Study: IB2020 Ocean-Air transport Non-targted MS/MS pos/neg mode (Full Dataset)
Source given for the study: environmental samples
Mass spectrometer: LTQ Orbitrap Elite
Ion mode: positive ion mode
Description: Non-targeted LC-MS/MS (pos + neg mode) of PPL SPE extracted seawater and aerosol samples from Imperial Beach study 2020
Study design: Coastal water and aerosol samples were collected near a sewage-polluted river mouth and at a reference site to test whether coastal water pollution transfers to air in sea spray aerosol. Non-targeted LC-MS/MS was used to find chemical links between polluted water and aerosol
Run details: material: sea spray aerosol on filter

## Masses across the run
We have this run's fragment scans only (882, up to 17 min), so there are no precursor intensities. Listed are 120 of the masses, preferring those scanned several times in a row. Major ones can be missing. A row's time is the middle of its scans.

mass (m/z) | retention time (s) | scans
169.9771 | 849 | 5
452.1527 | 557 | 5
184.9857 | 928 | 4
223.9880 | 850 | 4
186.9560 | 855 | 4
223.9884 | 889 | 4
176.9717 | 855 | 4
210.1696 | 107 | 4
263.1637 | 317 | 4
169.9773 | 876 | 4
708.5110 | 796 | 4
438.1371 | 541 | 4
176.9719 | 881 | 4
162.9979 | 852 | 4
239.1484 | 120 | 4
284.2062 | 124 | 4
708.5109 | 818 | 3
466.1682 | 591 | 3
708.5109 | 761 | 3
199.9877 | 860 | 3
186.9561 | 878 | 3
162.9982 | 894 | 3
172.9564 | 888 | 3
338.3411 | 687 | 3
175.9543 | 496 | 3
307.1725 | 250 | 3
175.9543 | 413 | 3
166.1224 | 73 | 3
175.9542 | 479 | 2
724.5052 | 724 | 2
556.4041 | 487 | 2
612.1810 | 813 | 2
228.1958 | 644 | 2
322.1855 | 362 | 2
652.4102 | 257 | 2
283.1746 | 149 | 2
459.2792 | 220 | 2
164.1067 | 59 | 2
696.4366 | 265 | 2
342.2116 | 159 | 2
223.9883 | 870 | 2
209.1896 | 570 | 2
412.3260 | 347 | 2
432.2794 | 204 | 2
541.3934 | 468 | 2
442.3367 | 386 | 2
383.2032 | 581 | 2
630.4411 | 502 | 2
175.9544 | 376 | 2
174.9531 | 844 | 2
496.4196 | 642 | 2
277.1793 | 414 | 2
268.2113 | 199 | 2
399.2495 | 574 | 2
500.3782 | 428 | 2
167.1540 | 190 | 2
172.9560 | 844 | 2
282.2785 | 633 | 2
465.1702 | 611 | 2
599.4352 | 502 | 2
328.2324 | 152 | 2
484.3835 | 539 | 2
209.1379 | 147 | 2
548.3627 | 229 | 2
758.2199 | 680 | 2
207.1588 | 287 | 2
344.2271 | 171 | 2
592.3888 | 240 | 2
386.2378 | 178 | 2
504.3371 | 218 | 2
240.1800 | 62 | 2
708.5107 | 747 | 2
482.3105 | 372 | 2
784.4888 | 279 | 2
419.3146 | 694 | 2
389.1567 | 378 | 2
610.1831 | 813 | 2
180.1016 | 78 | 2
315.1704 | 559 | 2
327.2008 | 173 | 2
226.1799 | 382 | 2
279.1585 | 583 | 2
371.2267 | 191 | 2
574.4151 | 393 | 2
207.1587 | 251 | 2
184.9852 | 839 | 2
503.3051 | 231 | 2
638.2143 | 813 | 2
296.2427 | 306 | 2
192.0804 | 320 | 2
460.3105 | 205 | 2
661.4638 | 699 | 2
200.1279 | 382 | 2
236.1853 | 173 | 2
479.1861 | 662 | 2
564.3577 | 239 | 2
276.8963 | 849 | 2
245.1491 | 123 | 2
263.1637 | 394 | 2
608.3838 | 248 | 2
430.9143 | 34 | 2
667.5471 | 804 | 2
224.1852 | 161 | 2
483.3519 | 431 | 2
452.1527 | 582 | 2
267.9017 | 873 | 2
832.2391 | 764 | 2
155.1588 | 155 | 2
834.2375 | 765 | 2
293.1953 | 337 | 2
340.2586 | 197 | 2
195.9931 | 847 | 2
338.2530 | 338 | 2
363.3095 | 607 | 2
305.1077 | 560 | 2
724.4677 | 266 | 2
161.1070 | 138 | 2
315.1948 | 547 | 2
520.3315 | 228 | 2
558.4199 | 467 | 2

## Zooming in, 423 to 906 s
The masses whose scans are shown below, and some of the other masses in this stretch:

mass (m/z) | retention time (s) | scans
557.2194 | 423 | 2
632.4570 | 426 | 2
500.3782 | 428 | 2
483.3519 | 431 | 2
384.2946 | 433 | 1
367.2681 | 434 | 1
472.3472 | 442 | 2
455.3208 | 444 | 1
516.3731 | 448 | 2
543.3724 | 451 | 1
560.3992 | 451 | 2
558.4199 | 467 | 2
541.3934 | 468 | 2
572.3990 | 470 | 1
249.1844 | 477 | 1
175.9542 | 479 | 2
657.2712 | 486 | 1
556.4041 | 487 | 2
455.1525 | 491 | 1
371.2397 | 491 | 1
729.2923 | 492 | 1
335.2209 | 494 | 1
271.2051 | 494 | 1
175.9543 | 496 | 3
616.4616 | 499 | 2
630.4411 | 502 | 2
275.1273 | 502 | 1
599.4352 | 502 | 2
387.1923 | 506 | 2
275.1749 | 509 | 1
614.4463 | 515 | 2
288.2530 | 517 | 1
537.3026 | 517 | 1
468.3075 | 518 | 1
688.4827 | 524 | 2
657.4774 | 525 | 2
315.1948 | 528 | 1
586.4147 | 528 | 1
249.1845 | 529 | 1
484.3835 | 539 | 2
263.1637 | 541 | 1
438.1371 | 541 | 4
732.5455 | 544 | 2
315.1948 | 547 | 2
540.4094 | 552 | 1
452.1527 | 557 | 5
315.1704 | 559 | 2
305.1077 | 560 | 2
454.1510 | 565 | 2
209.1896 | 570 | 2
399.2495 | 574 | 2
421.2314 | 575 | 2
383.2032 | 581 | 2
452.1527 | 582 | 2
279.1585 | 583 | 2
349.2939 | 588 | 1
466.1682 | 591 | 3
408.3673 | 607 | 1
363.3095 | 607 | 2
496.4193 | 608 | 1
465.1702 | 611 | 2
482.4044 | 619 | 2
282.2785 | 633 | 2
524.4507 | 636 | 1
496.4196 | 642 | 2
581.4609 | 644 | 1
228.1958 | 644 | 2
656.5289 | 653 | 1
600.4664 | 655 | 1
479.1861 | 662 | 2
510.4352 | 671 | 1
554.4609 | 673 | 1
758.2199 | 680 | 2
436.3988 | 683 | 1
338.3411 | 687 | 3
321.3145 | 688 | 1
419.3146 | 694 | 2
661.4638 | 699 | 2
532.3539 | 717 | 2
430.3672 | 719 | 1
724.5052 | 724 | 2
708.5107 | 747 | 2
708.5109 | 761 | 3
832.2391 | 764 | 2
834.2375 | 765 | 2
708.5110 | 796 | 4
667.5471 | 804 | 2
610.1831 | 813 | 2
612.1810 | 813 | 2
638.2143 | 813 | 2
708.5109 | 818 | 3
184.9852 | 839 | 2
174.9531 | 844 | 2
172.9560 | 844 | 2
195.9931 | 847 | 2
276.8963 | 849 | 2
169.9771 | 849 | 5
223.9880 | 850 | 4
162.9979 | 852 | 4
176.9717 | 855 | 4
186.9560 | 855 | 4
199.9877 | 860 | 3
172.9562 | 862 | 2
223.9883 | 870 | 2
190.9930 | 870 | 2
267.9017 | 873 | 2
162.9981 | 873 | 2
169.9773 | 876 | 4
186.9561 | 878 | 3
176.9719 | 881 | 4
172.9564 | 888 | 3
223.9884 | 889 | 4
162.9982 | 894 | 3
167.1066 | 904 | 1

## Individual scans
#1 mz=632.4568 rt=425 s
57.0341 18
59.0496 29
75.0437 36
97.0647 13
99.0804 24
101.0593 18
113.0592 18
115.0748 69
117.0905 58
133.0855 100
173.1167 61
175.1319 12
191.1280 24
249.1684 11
Ion C30H66NO12+, likely [M+NH4]+ of C30H62O12; structure open.

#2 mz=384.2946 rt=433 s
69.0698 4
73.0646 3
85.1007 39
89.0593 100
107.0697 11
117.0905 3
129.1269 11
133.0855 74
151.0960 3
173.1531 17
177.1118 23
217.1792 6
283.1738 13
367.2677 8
Ion C18H42NO7+, likely [M+NH4]+ of C18H38O7; structure open.
Possible structures for C18H38O7 [M+NH4]+ (probability): CCCCCCOCCOCCOCCOCCOCCOCCO: 0.16 | CCC(C)CCOCCOCCOCCOCCOCCOCCO: 0.10 | CC(C)CCCOCCOCCOCCOCCOCCOCCO (in silico): 0.04 | not listed: 0.70

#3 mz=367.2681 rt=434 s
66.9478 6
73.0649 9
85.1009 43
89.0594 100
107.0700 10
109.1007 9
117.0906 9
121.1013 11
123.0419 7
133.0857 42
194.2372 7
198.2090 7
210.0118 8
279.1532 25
Elutes with scan 2, and together they fit one molecule, C18H38O7, as [M+NH4]+ there and [M+H]+ here. So this ion is probably C18H39O7+.
Possible structures for C18H38O7 [M+H]+ (probability): CCC(C)CCOCCOCCOCCOCCOCCOCCO: 0.09 | CCCCCCOCCOCCOCCOCCOCCOCCO: 0.08 | not listed: 0.83

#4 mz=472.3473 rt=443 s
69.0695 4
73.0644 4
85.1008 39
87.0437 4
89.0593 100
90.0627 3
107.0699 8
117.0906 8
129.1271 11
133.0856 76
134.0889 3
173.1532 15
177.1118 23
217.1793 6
Tentatively CCCCCCOCCOCCOCCOCCOCCOCCOCCOCCO (C22H46O9, [M+NH4]+). Class: Organooxygen compounds.
Possible structures for C22H46O9 [M+NH4]+ (probability): CCCCCCOCCOCCOCCOCCOCCOCCOCCOCCO: 0.59 | CCC(C)CCOCCOCCOCCOCCOCCOCCOCCOCCO: 0.08 | not listed: 0.33

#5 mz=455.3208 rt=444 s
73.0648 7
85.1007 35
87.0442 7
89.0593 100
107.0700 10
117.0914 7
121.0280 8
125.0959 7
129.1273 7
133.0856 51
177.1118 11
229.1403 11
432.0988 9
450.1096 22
Elutes with scan 4, and the two masses fit one molecule, C22H46O9, as [M+NH4]+ there and [M+H]+ here. So this ion is probably C22H47O9+.
Possible structures for C22H46O9 [M+H]+ (probability): CCCCCCOCCOCCOCCOCCOCCOCCOCCOCCO: 0.16 | CCC(C)CCOCCOCCOCCOCCOCCOCCOCCOCCO: 0.04 | not listed: 0.80

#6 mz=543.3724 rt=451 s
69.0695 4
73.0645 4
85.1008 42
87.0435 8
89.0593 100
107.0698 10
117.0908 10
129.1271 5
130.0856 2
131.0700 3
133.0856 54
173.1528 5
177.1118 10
The ion is C26H55O11+.

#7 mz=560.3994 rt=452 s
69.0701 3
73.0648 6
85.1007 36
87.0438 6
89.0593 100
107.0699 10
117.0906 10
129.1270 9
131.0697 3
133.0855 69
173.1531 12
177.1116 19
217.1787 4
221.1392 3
Tentatively CCCCCCOCCOCCOCCOCCOCCOCCOCCOCCOCCOCCO (C26H54O11, [M+NH4]+).
Possible structures for C26H54O11 [M+NH4]+ (probability): CCCCCCOCCOCCOCCOCCOCCOCCOCCOCCOCCOCCO: 0.52 | CCC(C)CCOCCOCCOCCOCCOCCOCCOCCOCCOCCOCCO (in silico): 0.03 | not listed: 0.45

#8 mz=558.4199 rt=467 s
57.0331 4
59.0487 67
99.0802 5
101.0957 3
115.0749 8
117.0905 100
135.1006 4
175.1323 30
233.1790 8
C27H56O10, seen as [M+NH4]+; assigned to PPG (9), CC(O)COC(C)COC(C)COC(C)COC(C)COC(C)COC(C)COC(C)COC(C)CO. Class: Organooxygen compounds.
Possible structures for C27H56O10 [M+NH4]+ (probability): PPG (9), CC(O)COC(C)COC(C)COC(C)COC(C)COC(C)COC(C)COC(C)COC(C)CO: 0.95 | not listed: 0.05

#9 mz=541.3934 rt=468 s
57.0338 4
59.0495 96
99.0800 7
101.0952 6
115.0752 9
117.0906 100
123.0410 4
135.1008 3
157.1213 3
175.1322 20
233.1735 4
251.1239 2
Appears at about the same time as scan 8, and the two masses fit one molecule, C27H56O10, as [M+NH4]+ there and [M+H]+ here. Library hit: PPG (9); C27H56O10; [M+H]+; CC(O)COC(C)COC(C)COC(C)COC(C)COC(C)COC(C)COC(C)COC(C)CO.

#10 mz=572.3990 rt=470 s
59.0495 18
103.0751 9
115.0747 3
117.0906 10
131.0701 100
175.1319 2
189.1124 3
Ion C27H58NO11+, likely [M+NH4]+ of C27H54O11; structure open.
Possible structures for C27H54O11 [M+NH4]+ (probability): CC(O)COC(C)COC(C)COC(C)COC(C)COC(C)COC(C)COC(C)COC(C)C(=O)O (in silico): 0.21 | CC(O)COC(C)COC(C)COC(C)C(=O)OC(C)COC(C)COC(C)COC(C)COC(C)CO: 0.06 | CC(O)COC(C)COC(C)COC(C)COC(C)COC(C)COC(C)COC(C)COCCC(=O)O: 0.04 | not listed: 0.69

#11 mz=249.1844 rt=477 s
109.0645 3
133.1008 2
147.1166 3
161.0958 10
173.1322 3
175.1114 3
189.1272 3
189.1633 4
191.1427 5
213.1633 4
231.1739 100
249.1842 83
Ion C16H25O2+, likely [M+H]+ of C16H24O2; structure open.
Possible structures for C16H24O2 [M+H]+ (probability): CC1=C2CC3CC(CO)C(C)C2(CC1=O)C3(C)C: 0.13 | CCCC1CCC2=C(CCC3(C)C2=CCC3O)O1: 0.08 | CC1(C)CCCC2(C)C1=CC(=O)C1(C)OCCC21: 0.04 | not listed: 0.75

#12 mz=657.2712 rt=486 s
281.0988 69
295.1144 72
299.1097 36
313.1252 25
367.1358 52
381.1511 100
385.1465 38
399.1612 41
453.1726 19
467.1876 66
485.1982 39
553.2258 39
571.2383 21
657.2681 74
Ion C29H46NaO15+, likely [M+Na]+ of C29H46O15; structure open.
Possible structures for C29H46O15 [M+Na]+ (probability): COC(=O)CC(C)OC(=O)CC(C)OC(=O)CC(C)OC(=O)CC(C)OC(=O)CC(C)OC(=O)CC(C)OC(=O)CC(C)O (in silico): 0.18 | not listed: 0.82

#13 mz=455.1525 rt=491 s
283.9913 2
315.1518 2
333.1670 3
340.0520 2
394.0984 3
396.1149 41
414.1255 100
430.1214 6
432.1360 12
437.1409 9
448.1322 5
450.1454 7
Tentative formulas, best first: C20H24N4NaO7+, score 0.15.

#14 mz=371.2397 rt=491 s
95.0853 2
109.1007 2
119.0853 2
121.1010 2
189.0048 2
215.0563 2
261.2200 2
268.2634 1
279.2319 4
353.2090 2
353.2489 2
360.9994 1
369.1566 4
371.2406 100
Ion formula probably C18H36NaO6+.

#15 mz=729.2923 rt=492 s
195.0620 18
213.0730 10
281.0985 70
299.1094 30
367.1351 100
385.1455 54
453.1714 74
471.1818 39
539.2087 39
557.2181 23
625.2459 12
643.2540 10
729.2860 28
Ion C32H50NaO17+, likely [M+Na]+ of C32H50O17; structure open.
Possible structures for C32H50O17 [M+Na]+ (probability): CC(O)CC(=O)OC(C)CC(=O)OC(C)CC(=O)OC(C)CC(=O)OC(C)CC(=O)OC(C)CC(=O)OC(C)CC(=O)OC(C)CC(=O)O (in silico): 0.23 | not listed: 0.77

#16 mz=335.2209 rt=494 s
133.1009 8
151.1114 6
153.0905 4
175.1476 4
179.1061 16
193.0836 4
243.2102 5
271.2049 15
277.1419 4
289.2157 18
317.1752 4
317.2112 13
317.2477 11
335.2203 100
The ion is C20H31O4+.

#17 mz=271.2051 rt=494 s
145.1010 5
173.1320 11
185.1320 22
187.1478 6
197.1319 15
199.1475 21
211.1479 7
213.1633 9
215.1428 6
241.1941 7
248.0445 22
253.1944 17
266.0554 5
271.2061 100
The ion is C19H27O+.

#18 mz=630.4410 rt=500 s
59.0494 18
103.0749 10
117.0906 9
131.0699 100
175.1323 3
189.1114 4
Ion C30H64NO12+, likely [M+NH4]+ of C30H60O12; structure open.
Possible structures for C30H60O12 [M+NH4]+ (probability): CC(O)COC(C)COC(C)COC(C)COC(C)COC(C)COC(C)COC(C)COC(C)COC(C)C(=O)O (in silico): 0.09 | CC(O)COC(C)COC(C)COC(C)COC(C)COC(C)COC(C)COC(C)COC(C)COCCC(=O)O: 0.06 | not listed: 0.85

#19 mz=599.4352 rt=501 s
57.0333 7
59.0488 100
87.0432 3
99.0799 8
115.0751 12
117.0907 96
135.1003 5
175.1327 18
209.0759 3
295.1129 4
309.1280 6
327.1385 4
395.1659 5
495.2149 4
Neutral formula C30H62O11 ([M+H]+); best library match PPG (10), SMILES CC(O)COC(C)COC(C)COC(C)COC(C)COC(C)COC(C)COC(C)COC(C)COC(C)CO.

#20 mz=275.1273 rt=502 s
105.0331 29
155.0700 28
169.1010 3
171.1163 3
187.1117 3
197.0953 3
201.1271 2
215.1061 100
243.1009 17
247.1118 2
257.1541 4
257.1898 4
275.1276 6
The ion is C16H19O4+.

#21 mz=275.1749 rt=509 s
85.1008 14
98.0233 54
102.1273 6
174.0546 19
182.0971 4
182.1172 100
Ion C16H23N2O2+, likely [M+H]+ of C16H22N2O2; structure open.

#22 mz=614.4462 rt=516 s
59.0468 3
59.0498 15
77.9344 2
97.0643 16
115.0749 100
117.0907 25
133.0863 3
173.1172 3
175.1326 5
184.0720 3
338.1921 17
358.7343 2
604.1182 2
Ion C30H64NO11+, likely [M+NH4]+ of C30H60O11; structure open. Class: Organooxygen compounds.
Possible structures for C30H60O11 [M+NH4]+ (probability): CC(O)COC(C)COC(C)COC(C)COC(C)COC(C)COC(C)COC(C)COC(C)COCC1CO1 (in silico): 0.13 | not listed: 0.87

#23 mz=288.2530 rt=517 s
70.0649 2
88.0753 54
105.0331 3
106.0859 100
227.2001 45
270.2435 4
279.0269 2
Neutral formula C16H33NO3 ([M+H]+); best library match Lauryl diethanolamide, SMILES CCCCCCCCCCCC(=O)N(CCO)CCO. Chain isomers are possible.

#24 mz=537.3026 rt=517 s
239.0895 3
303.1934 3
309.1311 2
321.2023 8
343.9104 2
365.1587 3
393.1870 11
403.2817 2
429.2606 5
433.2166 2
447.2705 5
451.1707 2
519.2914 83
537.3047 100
Ion C27H46NaO9+, likely [M+Na]+ of C27H46O9; structure open.

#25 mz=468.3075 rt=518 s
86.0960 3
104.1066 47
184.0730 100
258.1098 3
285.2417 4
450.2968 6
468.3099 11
[M+H]+ of LPC 14:0, C22H46NO7P (rule-based lipid annotation).

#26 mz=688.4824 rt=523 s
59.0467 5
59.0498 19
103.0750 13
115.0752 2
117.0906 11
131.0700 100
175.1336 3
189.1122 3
Ion C33H70NO13+, likely [M+NH4]+ of C33H66O13; structure open.
Possible structures for C33H66O13 [M+NH4]+ (probability): CC(O)COC(C)COC(C)COC(C)COC(C)COC(C)COC(C)COC(C)COC(C)COC(C)COC(C)C(=O)O (in silico): 0.12 | CC(O)COC(C)COC(C)COC(C)COC(C)COC(C)COC(C)COC(C)COC(C)COC(C)COCCC(=O)O: 0.06 | not listed: 0.82

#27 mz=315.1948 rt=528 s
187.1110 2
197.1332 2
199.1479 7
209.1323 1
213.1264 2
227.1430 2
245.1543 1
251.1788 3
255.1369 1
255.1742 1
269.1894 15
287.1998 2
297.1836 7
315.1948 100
The ion is C20H27O3+.

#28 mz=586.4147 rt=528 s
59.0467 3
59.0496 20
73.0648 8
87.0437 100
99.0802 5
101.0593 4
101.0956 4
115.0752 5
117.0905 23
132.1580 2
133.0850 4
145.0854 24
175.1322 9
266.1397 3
Ion C28H60NO11+, likely [M+NH4]+ of C28H56O11; structure open.

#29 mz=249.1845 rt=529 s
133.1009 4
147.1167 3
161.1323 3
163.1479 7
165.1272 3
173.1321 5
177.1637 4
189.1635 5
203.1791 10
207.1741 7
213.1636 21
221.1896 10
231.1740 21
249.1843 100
The ion is C16H25O2+.

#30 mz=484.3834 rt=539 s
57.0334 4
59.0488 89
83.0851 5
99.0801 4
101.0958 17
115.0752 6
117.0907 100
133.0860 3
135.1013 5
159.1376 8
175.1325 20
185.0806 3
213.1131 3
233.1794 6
Ion C24H54NO8+, likely [M+NH4]+ of C24H50O8; structure open.
Possible structures for C24H50O8 [M+NH4]+ (probability): CCCOC(C)COC(C)COC(C)COC(C)COC(C)COC(C)COC(C)CO: 0.33 | CC(O)COC(C)COC(C)COC(C)COC(C)COC(C)COC(C)COC(C)C (in silico): 0.13 | not listed: 0.54

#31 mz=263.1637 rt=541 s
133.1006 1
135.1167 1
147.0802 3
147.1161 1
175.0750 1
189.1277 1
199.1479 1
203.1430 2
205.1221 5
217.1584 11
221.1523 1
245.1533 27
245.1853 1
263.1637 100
The ion is C16H23O3+.

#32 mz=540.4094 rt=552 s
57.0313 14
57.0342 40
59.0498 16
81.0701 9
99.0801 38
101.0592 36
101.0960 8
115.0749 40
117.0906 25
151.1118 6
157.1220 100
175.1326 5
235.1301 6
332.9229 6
Ion C27H58NO9+, likely [M+NH4]+ of C27H54O9; structure open.
Possible structures for C27H54O9 [M+NH4]+ (probability): C=CCOCC(C)OCC(C)OCC(C)OCC(C)OCC(C)OCC(C)OCC(C)OCC(C)O (in silico): 0.09 | C=CCOC(C)COC(C)COC(C)COC(C)COC(C)COC(C)COC(C)COC(C)CO (in silico): 0.08 | not listed: 0.83

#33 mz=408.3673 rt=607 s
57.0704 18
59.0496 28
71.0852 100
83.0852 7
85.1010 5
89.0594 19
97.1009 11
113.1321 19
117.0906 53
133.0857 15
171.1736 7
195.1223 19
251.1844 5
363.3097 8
Ion C22H50NO5+, likely [M+NH4]+ of C22H46O5; structure open.

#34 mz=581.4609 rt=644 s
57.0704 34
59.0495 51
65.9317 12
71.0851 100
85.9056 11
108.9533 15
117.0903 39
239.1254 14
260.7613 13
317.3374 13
The ion is C31H65O9+. This ion alone may not settle the call.

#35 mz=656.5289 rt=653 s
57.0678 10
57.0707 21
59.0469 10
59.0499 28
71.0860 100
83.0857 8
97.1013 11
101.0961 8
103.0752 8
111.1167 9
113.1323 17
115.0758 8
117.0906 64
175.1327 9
Ion C34H74NO10+, likely [M+NH4]+ of C34H70O10; structure open.

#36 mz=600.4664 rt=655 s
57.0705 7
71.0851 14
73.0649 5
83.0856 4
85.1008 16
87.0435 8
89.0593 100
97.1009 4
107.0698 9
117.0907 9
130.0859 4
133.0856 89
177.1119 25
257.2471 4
[M+NH4]+ of C30H62O10. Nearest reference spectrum Polidocanol, CCCCCCCCCCCCOCCOCCOCCOCCOCCOCCOCCOCCOCCO; the fit is partial, so an isomer is as likely. The spectrum does not place double bonds or branches.

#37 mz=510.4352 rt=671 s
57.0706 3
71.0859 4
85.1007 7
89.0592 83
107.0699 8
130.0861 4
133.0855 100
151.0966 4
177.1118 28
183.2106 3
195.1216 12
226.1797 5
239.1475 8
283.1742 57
Ion C27H60NO7+, likely [M+NH4]+ of C27H56O7; structure open.
Possible structures for C27H56O7 [M+NH4]+ (probability): CCCCCCCCCCCCCCCOCCOCCOCCOCCOCCOCCO: 0.50 | not listed: 0.50

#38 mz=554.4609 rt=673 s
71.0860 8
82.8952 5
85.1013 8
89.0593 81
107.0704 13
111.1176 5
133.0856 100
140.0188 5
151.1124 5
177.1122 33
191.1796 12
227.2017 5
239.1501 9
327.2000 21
Ion C29H64NO8+, likely [M+NH4]+ of C29H60O8; structure open.
Possible structures for C29H60O8 [M+NH4]+ (probability): CCCCCCCCCCCCCCCOCCOCCOCCOCCOCCOCCOCCO: 0.24 | CCCCCCCCCCCCCC(C)OCCOCCOCCOCCOCCOCCOCCO (in silico): 0.06 | not listed: 0.70

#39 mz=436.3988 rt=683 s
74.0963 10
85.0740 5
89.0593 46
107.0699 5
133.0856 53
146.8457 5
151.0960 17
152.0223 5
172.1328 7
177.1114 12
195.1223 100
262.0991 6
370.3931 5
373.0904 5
Ion C24H54NO5+, likely [M+NH4]+ of C24H50O5; structure open.
Possible structures for C24H50O5 [M+NH4]+ (probability): 2-[2-[2-(2-hexadecoxyethoxy)ethoxy]ethoxy]ethanol, CCCCCCCCCCCCCCCCOCCOCCOCCOCCO: 0.51 | not listed: 0.49

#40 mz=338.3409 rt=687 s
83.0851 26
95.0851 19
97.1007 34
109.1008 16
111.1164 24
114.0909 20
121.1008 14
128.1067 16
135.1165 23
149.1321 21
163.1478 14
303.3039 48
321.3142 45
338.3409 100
[M+H]+ of FA 22:1 amide, C22H43NO; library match, given at the level the spectrum supports.

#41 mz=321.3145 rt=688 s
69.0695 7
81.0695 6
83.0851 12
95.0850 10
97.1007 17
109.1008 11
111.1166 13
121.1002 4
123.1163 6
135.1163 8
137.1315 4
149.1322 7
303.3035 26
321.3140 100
Elutes with scan 40, and together they fit one molecule, C22H43NO, as [M+H]+ there and [M+H-NH3]+ here. The ion is then C22H41O+.

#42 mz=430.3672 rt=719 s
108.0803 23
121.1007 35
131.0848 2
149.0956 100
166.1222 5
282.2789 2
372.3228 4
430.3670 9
The ion is C28H48NO2+.

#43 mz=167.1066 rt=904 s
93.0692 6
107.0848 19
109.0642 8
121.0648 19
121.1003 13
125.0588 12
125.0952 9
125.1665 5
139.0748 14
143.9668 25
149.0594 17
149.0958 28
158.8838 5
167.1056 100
Ion C10H15O2+, likely [M+H]+ of C10H14O2; structure open.
Possible structures for C10H14O2 [M+H]+ (probability): Camphorquinone, CC12CCC(C(=O)C1=O)C2(C)C: 0.06 | Oxocamphor, CC1(C)C2CCC1(C=O)C(=O)C2: 0.04 | C=C(C)C1CC(=O)C2(C)OC2C1: 0.04 | 6a-hydroxy-3,6-dimethyl-1,3,3a,4-tetrahydropentalen-2-one, CC1=CCC2C(C)C(=O)CC12O: 0.03 | not listed: 0.83

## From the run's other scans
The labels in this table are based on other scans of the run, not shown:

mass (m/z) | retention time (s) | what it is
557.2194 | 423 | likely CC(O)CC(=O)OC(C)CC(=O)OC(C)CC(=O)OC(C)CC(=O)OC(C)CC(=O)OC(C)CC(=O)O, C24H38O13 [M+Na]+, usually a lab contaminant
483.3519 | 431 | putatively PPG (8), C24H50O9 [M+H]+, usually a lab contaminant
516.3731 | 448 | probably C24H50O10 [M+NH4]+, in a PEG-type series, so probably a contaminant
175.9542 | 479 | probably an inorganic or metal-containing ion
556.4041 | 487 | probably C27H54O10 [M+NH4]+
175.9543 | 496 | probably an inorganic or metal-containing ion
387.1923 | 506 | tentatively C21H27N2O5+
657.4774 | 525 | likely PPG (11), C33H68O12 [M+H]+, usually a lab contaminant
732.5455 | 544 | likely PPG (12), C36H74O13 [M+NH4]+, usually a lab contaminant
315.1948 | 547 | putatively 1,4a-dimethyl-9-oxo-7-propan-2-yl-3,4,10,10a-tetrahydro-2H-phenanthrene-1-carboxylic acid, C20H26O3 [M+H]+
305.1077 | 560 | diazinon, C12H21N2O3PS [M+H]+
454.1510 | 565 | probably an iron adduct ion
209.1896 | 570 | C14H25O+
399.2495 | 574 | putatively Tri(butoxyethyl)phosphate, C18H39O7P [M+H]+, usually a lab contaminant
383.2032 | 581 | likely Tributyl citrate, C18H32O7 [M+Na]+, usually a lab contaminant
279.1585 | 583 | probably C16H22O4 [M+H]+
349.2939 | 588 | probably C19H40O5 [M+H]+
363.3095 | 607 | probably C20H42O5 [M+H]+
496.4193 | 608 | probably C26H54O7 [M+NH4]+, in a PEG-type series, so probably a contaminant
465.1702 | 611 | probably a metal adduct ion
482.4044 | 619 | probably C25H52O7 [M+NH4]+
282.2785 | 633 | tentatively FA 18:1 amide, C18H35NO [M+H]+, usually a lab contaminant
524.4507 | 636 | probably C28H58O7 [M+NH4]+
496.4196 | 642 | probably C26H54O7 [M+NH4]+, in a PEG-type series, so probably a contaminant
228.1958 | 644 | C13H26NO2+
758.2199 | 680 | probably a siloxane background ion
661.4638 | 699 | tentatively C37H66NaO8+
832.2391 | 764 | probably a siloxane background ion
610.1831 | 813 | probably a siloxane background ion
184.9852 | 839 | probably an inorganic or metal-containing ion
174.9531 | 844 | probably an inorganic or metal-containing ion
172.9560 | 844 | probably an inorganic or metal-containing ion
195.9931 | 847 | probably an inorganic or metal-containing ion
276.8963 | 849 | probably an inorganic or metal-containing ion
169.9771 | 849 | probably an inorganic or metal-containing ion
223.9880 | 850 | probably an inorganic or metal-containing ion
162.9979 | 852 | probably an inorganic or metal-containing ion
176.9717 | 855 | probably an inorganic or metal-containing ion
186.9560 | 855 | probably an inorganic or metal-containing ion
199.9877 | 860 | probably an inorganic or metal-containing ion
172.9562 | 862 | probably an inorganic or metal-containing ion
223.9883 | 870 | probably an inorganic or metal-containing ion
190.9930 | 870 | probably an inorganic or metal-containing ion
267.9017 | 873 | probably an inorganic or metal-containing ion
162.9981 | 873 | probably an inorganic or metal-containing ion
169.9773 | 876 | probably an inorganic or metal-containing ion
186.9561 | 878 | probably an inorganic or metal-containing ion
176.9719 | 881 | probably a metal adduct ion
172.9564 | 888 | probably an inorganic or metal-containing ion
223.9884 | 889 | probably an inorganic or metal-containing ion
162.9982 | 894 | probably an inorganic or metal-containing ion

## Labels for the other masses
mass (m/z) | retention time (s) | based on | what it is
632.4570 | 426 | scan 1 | probably C30H62O12 [M+NH4]+
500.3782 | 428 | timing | probably [M+NH4]+ of the molecule that gives 483.3519 (putatively PPG (8)), usually a lab contaminant
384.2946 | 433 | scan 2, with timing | probably [M+NH4]+ of the molecule that gives 367.2681 (C18H38O7)
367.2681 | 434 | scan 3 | probably C18H38O7 [M+H]+
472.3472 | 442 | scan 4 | tentatively CCCCCCOCCOCCOCCOCCOCCOCCOCCOCCO, C22H46O9 [M+NH4]+, usually a lab contaminant
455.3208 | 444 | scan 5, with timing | probably [M+H]+ of the molecule that gives 472.3472 (tentatively CCCCCCOCCOCCOCCOCCOCCOCCOCCOCCO), usually a lab contaminant
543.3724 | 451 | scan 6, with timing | probably [M+H]+ of the molecule that gives 560.3992 (tentatively CCCCCCOCCOCCOCCOCCOCCOCCOCCOCCOCCOCCO), usually a lab contaminant
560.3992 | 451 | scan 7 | tentatively CCCCCCOCCOCCOCCOCCOCCOCCOCCOCCOCCOCCO, C26H54O11 [M+NH4]+, usually a lab contaminant
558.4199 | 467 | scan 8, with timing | probably [M+NH4]+ of the molecule that gives 541.3934 (putatively PPG (9)), usually a lab contaminant
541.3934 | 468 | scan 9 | putatively PPG (9), C27H56O10 [M+H]+, usually a lab contaminant
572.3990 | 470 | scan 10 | probably C27H54O11 [M+NH4]+
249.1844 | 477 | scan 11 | probably C16H24O2 [M+H]+
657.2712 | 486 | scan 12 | probably C29H46O15 [M+Na]+
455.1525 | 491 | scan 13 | no label
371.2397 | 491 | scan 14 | tentatively C18H36NaO6+
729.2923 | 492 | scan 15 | probably C32H50O17 [M+Na]+
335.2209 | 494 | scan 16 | C20H31O4+
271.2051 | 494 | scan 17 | C19H27O+
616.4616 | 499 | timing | probably [M+NH4]+ of the molecule that gives 599.4352 (putatively PPG (10)), usually a lab contaminant
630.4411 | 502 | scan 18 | probably C30H60O12 [M+NH4]+
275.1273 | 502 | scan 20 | C16H19O4+
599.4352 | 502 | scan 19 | putatively PPG (10), C30H62O11 [M+H]+, usually a lab contaminant
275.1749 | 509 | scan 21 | probably C16H22N2O2 [M+H]+
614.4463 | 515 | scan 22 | probably C30H60O11 [M+NH4]+
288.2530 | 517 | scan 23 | putatively Lauryl diethanolamide or an isomer, C16H33NO3 [M+H]+, usually a lab contaminant
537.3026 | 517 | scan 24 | probably C27H46O9 [M+Na]+
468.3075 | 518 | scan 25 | LPC 14:0, C22H46NO7P [M+H]+
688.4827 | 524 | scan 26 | probably C33H66O13 [M+NH4]+
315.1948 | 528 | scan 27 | C20H27O3+
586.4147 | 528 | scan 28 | probably C28H56O11 [M+NH4]+
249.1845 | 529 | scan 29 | C16H25O2+
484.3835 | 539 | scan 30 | probably C24H50O8 [M+NH4]+
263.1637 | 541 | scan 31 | C16H23O3+
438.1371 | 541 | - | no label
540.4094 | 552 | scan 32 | probably C27H54O9 [M+NH4]+
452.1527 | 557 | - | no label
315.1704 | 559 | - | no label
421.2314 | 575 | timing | probably [M+Na]+ of the molecule that gives 399.2495 (putatively Tri(butoxyethyl)phosphate), usually a lab contaminant
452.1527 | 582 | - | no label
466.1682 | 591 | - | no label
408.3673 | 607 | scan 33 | probably C22H46O5 [M+NH4]+, in a PEG-type series, so probably a contaminant
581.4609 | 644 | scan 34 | probably C31H65O9+
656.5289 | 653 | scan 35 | probably C34H70O10 [M+NH4]+
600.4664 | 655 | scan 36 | tentatively Polidocanol or an isomer, C30H62O10 [M+NH4]+, usually a lab contaminant
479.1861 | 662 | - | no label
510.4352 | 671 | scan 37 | probably C27H56O7 [M+NH4]+
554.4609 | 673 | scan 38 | probably C29H60O8 [M+NH4]+
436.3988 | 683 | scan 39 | probably C24H50O5 [M+NH4]+
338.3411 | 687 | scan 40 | putatively FA 22:1 amide, C22H43NO [M+H]+, usually a lab contaminant
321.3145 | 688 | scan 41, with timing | probably [M+H-NH3]+ of the molecule that gives 338.3411 (putatively FA 22:1 amide), usually a lab contaminant
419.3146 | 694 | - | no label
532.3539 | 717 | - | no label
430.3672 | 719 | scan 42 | C28H48NO2+
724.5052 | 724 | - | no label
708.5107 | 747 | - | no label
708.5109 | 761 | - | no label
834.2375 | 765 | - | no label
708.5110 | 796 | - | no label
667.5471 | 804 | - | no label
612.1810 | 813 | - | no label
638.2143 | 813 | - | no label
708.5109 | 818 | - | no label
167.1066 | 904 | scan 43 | probably C10H14O2 [M+H]+

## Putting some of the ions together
- At 431 s, 2 masses probably come from one molecule, putatively PPG (8) (C24H50O9), usually a lab contaminant: 483.3519 [M+H]+ and 500.3782 [M+NH4]+.
- At 434 s, 2 masses probably come from one molecule, C18H38O7: 367.2681 [M+H]+ and 384.2946 [M+NH4]+.
- At 442 s, 2 masses probably come from one molecule, tentatively CCCCCCOCCOCCOCCOCCOCCOCCOCCOCCO (C22H46O9), usually a lab contaminant: 472.3472 [M+NH4]+ and 455.3208 [M+H]+.
- At 451 s, 2 masses probably come from one molecule, tentatively CCCCCCOCCOCCOCCOCCOCCOCCOCCOCCOCCOCCO (C26H54O11), usually a lab contaminant: 560.3992 [M+NH4]+ and 543.3724 [M+H]+.
- At 468 s, 2 masses probably come from one molecule, putatively PPG (9) (C27H56O10), usually a lab contaminant: 541.3934 [M+H]+ and 558.4199 [M+NH4]+.
- At 502 s, 2 masses probably come from one molecule, putatively PPG (10) (C30H62O11), usually a lab contaminant: 599.4352 [M+H]+ and 616.4616 [M+NH4]+.
- At 574 s, 2 masses probably come from one molecule, putatively Tri(butoxyethyl)phosphate (C18H39O7P), usually a lab contaminant: 399.2495 [M+H]+ and 421.2314 [M+Na]+.
- At 687 s, 2 masses probably come from one molecule, putatively FA 22:1 amide (C22H43NO), usually a lab contaminant: 338.3411 [M+H]+ and 321.3145 [M+H-NH3]+.